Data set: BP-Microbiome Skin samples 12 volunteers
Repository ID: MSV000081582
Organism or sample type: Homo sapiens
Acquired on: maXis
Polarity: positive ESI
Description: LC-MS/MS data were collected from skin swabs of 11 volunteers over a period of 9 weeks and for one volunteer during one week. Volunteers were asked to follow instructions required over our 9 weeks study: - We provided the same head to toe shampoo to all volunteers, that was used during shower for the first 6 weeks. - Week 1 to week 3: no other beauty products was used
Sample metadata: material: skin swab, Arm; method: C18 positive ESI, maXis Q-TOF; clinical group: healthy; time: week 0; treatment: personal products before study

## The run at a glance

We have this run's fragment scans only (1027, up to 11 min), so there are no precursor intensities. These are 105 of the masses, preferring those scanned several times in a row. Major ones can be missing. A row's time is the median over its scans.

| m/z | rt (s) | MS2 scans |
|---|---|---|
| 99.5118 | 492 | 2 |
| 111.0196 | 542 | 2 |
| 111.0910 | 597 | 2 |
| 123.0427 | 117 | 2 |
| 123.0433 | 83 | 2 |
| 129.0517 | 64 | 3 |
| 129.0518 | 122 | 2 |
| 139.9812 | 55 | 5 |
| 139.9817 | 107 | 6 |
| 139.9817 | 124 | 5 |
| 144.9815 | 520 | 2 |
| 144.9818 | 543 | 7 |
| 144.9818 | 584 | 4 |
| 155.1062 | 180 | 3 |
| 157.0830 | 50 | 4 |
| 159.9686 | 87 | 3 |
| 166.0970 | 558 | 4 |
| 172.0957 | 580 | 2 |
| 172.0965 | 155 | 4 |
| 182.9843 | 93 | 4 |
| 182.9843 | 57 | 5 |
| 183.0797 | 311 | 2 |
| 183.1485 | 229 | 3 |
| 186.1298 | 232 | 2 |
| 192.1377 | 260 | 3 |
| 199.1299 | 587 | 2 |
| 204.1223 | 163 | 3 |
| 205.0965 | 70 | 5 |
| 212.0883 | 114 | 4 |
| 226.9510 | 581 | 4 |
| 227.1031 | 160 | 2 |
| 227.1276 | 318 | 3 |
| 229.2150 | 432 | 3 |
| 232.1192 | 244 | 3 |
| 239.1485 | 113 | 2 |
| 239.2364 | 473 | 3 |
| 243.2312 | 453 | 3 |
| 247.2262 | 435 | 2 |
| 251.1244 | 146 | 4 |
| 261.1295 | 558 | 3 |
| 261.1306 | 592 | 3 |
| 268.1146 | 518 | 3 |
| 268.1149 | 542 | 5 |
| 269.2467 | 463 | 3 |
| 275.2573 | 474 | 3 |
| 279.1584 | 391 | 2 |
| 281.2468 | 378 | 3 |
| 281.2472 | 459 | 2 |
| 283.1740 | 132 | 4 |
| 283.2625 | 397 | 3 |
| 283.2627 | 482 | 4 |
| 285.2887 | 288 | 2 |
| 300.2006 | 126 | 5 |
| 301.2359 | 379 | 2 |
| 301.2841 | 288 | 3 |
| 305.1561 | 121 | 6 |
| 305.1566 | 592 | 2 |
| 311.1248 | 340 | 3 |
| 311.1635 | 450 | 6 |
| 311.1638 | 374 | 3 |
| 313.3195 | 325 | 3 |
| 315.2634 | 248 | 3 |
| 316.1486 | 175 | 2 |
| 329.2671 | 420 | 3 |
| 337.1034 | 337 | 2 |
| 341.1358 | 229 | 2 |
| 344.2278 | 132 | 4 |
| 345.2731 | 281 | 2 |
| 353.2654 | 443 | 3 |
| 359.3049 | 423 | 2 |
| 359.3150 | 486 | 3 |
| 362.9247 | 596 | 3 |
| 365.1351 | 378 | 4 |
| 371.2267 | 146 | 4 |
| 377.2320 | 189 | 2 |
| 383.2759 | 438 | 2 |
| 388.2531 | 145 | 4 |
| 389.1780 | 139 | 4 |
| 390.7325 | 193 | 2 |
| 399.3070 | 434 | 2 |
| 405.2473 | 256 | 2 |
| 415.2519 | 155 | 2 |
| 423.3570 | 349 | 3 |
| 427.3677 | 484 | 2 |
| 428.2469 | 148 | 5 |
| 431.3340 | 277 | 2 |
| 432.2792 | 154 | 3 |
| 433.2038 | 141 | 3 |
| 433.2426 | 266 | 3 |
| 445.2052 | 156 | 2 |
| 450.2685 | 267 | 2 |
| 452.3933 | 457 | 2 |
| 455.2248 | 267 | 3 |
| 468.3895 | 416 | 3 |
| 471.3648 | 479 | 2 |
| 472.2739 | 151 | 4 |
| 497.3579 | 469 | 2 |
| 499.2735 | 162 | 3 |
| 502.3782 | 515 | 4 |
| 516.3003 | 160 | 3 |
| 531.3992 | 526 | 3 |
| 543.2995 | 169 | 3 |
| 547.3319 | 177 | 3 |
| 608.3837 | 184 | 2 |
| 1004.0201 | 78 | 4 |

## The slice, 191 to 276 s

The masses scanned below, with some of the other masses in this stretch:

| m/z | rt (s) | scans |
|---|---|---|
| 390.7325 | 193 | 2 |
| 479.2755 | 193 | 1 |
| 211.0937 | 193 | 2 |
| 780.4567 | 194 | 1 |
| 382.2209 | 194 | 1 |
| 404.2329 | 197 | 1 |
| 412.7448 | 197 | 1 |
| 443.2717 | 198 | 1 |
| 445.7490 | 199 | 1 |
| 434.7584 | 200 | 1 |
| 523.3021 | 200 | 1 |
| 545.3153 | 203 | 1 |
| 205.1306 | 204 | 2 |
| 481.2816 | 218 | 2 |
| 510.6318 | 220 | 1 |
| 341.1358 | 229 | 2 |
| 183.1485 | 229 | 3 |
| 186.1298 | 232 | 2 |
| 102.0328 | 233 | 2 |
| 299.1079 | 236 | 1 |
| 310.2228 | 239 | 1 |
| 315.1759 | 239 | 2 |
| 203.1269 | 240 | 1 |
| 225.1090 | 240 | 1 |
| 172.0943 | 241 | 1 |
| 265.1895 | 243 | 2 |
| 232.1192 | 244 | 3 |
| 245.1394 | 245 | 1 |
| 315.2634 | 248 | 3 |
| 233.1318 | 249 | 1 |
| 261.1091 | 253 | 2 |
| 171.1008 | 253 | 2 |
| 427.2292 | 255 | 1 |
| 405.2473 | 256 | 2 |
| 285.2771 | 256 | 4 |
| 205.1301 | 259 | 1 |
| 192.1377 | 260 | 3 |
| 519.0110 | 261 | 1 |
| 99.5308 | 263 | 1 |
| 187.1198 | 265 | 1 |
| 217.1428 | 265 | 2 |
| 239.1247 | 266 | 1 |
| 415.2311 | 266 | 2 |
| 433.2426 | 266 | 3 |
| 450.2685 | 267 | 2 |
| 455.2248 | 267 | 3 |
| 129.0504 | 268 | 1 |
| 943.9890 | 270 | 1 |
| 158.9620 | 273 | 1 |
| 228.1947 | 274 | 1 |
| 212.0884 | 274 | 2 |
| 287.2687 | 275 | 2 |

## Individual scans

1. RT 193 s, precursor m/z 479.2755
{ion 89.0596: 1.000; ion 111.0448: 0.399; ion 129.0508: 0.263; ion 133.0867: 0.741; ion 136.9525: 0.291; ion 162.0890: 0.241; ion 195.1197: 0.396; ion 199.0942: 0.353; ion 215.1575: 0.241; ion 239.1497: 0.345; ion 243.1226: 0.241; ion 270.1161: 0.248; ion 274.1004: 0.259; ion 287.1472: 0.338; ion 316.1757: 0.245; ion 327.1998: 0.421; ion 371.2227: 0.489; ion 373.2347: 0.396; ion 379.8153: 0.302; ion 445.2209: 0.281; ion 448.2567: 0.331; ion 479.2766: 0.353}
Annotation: Small ions: 89.0596 C4H9O2+. Commonly read as 89.0596 (polyethylene glycol unit), though other structures fit.

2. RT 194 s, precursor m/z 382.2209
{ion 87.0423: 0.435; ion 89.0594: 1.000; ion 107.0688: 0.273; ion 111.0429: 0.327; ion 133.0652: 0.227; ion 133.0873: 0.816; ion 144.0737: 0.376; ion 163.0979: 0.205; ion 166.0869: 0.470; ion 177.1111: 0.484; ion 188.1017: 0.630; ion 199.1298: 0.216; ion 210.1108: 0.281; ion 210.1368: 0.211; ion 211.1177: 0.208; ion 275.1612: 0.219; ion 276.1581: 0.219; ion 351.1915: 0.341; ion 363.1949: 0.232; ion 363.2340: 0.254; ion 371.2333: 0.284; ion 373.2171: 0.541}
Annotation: Small ions: 107.0688 C4H11O3+, 89.0594 C4H9O2+. Commonly read as 89.0594 (polyethylene glycol unit), though other structures fit.

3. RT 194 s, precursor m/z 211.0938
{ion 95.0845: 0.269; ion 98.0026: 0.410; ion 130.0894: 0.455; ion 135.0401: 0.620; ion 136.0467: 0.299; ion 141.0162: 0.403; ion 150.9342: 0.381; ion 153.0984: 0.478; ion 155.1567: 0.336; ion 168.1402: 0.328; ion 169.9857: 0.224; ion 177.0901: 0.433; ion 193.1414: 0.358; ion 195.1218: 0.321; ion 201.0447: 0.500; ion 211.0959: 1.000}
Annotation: Composition C9H16NaO4+; not identified further. Another ion of the same compound would help confirm this. Some main peaks are unassigned, so the spectrum may be mixed.

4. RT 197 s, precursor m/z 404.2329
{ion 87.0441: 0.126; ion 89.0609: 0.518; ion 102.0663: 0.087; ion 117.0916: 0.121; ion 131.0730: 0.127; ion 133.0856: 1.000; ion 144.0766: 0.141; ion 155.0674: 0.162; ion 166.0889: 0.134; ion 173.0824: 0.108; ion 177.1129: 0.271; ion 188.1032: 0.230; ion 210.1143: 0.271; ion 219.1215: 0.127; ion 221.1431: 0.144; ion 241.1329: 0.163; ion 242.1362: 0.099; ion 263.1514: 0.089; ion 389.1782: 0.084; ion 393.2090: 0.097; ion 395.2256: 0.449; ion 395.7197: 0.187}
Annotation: Small ions: 89.0609 C4H9O2+, 87.0441 C4H7O2+. Commonly read as 89.0609 (polyethylene glycol unit), though other structures fit.

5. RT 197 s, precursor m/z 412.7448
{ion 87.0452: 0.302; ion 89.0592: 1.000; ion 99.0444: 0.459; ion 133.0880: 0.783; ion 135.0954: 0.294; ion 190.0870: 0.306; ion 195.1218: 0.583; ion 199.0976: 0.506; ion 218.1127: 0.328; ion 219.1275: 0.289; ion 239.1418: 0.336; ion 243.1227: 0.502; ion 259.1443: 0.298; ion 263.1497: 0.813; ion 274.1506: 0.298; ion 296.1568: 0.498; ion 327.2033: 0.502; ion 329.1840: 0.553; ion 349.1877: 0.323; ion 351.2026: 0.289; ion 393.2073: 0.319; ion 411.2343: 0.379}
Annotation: Small ions: 89.0592 C4H9O2+, 87.0452 C4H7O2+. Commonly read as 89.0592 (polyethylene glycol unit), though other structures fit.

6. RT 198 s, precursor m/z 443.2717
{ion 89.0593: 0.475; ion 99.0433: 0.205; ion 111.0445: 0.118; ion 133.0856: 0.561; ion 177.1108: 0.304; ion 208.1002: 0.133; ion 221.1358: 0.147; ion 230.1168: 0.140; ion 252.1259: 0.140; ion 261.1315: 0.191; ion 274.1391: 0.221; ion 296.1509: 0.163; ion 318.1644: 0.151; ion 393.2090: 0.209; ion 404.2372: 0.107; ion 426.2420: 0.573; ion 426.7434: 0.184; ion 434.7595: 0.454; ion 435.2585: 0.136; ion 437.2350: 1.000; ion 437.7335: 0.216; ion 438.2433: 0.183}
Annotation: Neutral losses: NH3 to 426.2420. Small ions: 89.0593 C4H9O2+. Commonly read as 89.0593 (polyethylene glycol unit), though other structures fit.

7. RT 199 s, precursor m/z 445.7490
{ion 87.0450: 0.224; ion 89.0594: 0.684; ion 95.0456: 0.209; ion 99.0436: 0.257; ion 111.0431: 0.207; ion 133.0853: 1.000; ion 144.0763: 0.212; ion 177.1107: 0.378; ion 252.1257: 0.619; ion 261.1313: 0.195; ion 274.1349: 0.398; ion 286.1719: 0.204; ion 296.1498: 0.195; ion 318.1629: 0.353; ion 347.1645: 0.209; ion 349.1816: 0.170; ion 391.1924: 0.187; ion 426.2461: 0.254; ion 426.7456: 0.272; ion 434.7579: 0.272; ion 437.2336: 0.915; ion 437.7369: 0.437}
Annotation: Small ions: 89.0594 C4H9O2+, 87.0450 C4H7O2+. Commonly read as 89.0594 (polyethylene glycol unit), though other structures fit.

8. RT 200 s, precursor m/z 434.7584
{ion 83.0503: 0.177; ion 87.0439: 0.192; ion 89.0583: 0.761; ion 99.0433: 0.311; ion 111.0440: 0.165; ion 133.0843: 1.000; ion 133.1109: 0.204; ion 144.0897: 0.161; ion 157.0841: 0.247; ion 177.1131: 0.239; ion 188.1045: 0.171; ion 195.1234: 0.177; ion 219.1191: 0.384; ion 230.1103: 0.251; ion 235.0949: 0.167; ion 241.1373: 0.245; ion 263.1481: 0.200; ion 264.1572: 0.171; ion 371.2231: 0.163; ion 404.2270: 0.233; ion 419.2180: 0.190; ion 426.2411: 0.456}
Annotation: Small ions: 89.0583 C4H9O2+, 87.0439 C4H7O2+, 83.0503 C5H7O+. Commonly read as 89.0583 (polyethylene glycol unit), though other structures fit.

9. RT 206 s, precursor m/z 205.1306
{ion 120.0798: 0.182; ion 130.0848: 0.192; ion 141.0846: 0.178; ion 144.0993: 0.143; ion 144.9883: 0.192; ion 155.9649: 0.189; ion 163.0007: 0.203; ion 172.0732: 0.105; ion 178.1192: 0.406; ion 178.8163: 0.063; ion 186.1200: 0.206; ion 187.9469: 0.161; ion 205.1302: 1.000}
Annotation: Ion formula probably C10H18N2NaO+. This scan alone may not settle the call.

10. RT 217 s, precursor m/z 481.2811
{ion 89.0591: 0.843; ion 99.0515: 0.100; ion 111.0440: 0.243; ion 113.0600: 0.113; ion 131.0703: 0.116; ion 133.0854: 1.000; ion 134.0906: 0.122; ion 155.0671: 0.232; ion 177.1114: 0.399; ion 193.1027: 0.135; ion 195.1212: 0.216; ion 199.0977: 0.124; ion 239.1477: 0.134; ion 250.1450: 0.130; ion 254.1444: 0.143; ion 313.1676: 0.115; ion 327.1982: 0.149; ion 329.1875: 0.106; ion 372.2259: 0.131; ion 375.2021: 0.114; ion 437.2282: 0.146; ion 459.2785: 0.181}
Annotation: Small ions: 89.0591 C4H9O2+. Commonly read as 89.0591 (polyethylene glycol unit), though other structures fit.

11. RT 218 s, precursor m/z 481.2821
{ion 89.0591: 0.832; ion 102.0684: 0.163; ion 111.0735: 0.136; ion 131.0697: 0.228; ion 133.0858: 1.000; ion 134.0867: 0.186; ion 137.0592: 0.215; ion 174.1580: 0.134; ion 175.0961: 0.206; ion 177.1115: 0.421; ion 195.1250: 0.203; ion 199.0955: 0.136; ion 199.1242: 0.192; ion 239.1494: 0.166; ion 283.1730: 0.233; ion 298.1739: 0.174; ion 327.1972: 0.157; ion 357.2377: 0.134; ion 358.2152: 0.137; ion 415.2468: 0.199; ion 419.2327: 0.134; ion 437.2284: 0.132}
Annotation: Small ions: 89.0591 C4H9O2+. Commonly read as 89.0591 (polyethylene glycol unit), though other structures fit.

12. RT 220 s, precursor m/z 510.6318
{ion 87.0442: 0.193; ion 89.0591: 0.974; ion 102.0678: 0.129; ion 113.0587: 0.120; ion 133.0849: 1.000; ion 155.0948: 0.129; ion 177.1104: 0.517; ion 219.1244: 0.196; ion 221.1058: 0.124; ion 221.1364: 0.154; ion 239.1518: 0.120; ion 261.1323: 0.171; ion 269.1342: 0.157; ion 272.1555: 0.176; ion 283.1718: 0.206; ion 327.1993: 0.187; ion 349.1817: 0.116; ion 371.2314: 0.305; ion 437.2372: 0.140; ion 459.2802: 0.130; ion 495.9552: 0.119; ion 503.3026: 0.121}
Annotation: Small ions: 89.0591 C4H9O2+, 87.0442 C4H7O2+. Commonly read as 89.0591 (polyethylene glycol unit), though other structures fit.

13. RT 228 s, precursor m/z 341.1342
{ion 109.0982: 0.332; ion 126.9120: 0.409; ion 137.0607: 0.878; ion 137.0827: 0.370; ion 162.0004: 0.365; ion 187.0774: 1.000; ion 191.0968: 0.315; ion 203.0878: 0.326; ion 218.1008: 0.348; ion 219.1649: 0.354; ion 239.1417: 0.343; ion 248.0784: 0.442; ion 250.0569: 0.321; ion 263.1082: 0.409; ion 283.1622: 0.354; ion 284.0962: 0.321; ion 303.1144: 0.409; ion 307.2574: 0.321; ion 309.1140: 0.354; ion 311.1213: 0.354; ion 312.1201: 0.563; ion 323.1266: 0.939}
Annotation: Formula candidates: C16H25N2O2S2+ 0.09. Neutral losses: CH2O to 311.1213.

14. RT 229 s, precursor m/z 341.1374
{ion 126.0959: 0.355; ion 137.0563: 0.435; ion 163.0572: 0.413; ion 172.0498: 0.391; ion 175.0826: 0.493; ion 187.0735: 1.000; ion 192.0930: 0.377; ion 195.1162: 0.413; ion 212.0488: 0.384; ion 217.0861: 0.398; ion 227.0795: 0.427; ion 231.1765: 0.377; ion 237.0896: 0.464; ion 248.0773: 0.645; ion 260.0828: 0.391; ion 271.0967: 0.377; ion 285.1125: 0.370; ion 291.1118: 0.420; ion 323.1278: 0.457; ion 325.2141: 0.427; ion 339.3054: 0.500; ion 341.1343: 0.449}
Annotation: Ion formula probably C20H21O5+. Some main peaks are unassigned, so the spectrum may be mixed.

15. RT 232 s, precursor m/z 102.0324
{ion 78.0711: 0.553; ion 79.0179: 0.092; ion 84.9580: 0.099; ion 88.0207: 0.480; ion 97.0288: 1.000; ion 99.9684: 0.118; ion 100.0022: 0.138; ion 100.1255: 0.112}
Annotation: Unassigned.

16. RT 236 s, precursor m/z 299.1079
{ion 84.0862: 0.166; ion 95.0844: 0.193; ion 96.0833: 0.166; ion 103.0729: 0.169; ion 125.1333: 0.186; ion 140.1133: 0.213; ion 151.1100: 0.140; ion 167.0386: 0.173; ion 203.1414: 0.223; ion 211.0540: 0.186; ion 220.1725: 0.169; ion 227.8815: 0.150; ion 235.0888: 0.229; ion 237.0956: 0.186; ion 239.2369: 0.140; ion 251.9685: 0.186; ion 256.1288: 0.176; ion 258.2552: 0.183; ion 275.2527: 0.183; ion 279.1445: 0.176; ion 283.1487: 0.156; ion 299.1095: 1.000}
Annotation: Ion formula probably C12H20NaO7+. Another ion of the same compound would help confirm this. Some main peaks are unassigned, so the spectrum may be mixed.

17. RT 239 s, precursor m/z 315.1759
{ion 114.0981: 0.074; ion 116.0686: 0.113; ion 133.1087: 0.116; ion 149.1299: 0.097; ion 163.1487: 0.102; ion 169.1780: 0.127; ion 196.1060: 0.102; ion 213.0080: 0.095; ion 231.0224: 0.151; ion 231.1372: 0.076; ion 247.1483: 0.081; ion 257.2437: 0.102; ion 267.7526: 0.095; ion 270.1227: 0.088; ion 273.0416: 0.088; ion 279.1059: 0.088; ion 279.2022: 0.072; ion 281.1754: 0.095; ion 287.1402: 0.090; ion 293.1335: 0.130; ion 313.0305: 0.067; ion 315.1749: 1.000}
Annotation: Ion formula probably C14H28NaO6+. Another ion of the same compound would help confirm this.

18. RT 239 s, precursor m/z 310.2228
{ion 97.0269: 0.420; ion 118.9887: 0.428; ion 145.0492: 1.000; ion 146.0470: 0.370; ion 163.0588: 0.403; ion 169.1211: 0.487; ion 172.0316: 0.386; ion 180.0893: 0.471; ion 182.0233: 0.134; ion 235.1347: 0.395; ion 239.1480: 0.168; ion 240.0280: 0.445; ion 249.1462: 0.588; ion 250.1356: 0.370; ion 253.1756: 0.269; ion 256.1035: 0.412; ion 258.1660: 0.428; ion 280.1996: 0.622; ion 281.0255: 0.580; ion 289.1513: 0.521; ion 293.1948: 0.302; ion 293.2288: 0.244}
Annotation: Ion formula probably C14H32NO6+. This scan alone may not settle the call. Some main peaks are unassigned, so the spectrum may be mixed.

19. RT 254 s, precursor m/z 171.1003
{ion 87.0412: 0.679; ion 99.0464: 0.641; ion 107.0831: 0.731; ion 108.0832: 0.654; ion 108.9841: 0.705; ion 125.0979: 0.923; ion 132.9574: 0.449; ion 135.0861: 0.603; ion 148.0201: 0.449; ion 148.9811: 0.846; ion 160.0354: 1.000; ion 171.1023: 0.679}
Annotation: Ion formula probably C9H15O3+. This scan alone may not settle the call. Some main peaks are unassigned, so the spectrum may be mixed.

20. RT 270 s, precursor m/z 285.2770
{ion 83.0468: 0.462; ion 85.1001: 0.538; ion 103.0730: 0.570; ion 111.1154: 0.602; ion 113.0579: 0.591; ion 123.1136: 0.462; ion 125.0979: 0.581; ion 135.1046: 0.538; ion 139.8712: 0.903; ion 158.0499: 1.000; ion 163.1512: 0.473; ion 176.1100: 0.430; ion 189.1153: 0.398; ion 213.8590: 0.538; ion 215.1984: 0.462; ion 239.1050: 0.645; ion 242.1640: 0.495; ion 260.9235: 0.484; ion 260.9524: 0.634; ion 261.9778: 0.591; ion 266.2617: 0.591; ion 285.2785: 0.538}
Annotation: Ion formula probably C18H37O2+. This scan alone may not settle the call. Some main peaks are unassigned, so the spectrum may be mixed.

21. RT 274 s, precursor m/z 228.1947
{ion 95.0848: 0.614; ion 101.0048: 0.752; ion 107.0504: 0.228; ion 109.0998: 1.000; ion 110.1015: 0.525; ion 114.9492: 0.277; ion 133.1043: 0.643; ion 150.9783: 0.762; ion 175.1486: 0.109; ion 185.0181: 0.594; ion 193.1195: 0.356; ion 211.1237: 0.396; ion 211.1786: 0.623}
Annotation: Ion formula probably C13H26NO2+. This scan alone may not settle the call.

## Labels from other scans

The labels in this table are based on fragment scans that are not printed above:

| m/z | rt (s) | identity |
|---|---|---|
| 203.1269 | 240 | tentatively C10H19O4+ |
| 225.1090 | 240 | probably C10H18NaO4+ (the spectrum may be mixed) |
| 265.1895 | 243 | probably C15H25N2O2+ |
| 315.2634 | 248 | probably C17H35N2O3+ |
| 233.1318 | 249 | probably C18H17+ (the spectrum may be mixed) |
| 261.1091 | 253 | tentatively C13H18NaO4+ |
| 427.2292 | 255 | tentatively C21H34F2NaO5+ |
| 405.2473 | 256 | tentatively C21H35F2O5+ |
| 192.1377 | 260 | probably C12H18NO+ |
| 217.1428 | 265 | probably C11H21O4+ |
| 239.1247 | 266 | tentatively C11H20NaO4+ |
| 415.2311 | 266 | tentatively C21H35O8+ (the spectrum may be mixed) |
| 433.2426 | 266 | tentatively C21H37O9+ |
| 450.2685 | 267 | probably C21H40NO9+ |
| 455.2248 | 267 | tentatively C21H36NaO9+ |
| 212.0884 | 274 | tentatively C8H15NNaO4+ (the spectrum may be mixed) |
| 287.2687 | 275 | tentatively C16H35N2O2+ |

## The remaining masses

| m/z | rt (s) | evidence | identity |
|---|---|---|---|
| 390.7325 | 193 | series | likely an ethoxylated polymer, in a series with steps of C2H4O |
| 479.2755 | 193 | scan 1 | unknown |
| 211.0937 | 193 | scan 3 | probably C9H16NaO4+ (the spectrum may be mixed) |
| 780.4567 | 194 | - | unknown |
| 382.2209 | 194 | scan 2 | unknown |
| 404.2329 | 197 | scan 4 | unknown |
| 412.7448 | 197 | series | likely an ethoxylated polymer, in a series with steps of C2H4O |
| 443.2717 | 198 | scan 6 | unknown |
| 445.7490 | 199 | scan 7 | unknown |
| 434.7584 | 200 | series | likely an ethoxylated polymer, in a series with steps of C2H4O |
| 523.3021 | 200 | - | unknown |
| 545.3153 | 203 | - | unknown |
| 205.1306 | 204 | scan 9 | tentatively C10H18N2NaO+ |
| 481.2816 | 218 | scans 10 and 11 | unknown |
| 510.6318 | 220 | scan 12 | unknown |
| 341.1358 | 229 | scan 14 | tentatively C20H21O5+ (the spectrum may be mixed) |
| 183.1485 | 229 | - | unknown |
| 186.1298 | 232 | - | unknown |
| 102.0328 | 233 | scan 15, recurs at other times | unknown (perhaps background, or a peak's tail) |
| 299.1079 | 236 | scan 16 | tentatively C12H20NaO7+ (the spectrum may be mixed) |
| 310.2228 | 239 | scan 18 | tentatively C14H32NO6+ (the spectrum may be mixed) |
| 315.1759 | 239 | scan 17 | tentatively C14H28NaO6+ |
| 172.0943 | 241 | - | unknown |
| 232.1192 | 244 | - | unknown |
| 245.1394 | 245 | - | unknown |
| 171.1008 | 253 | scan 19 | tentatively C9H15O3+ (the spectrum may be mixed) |
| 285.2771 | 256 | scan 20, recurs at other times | tentatively C18H37O2+ (the spectrum may be mixed) (perhaps background, or a peak's tail) |
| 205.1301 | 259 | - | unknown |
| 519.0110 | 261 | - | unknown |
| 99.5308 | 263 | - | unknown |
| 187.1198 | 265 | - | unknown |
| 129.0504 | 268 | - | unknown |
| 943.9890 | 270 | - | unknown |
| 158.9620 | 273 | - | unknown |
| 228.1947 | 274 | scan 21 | tentatively C13H26NO2+ |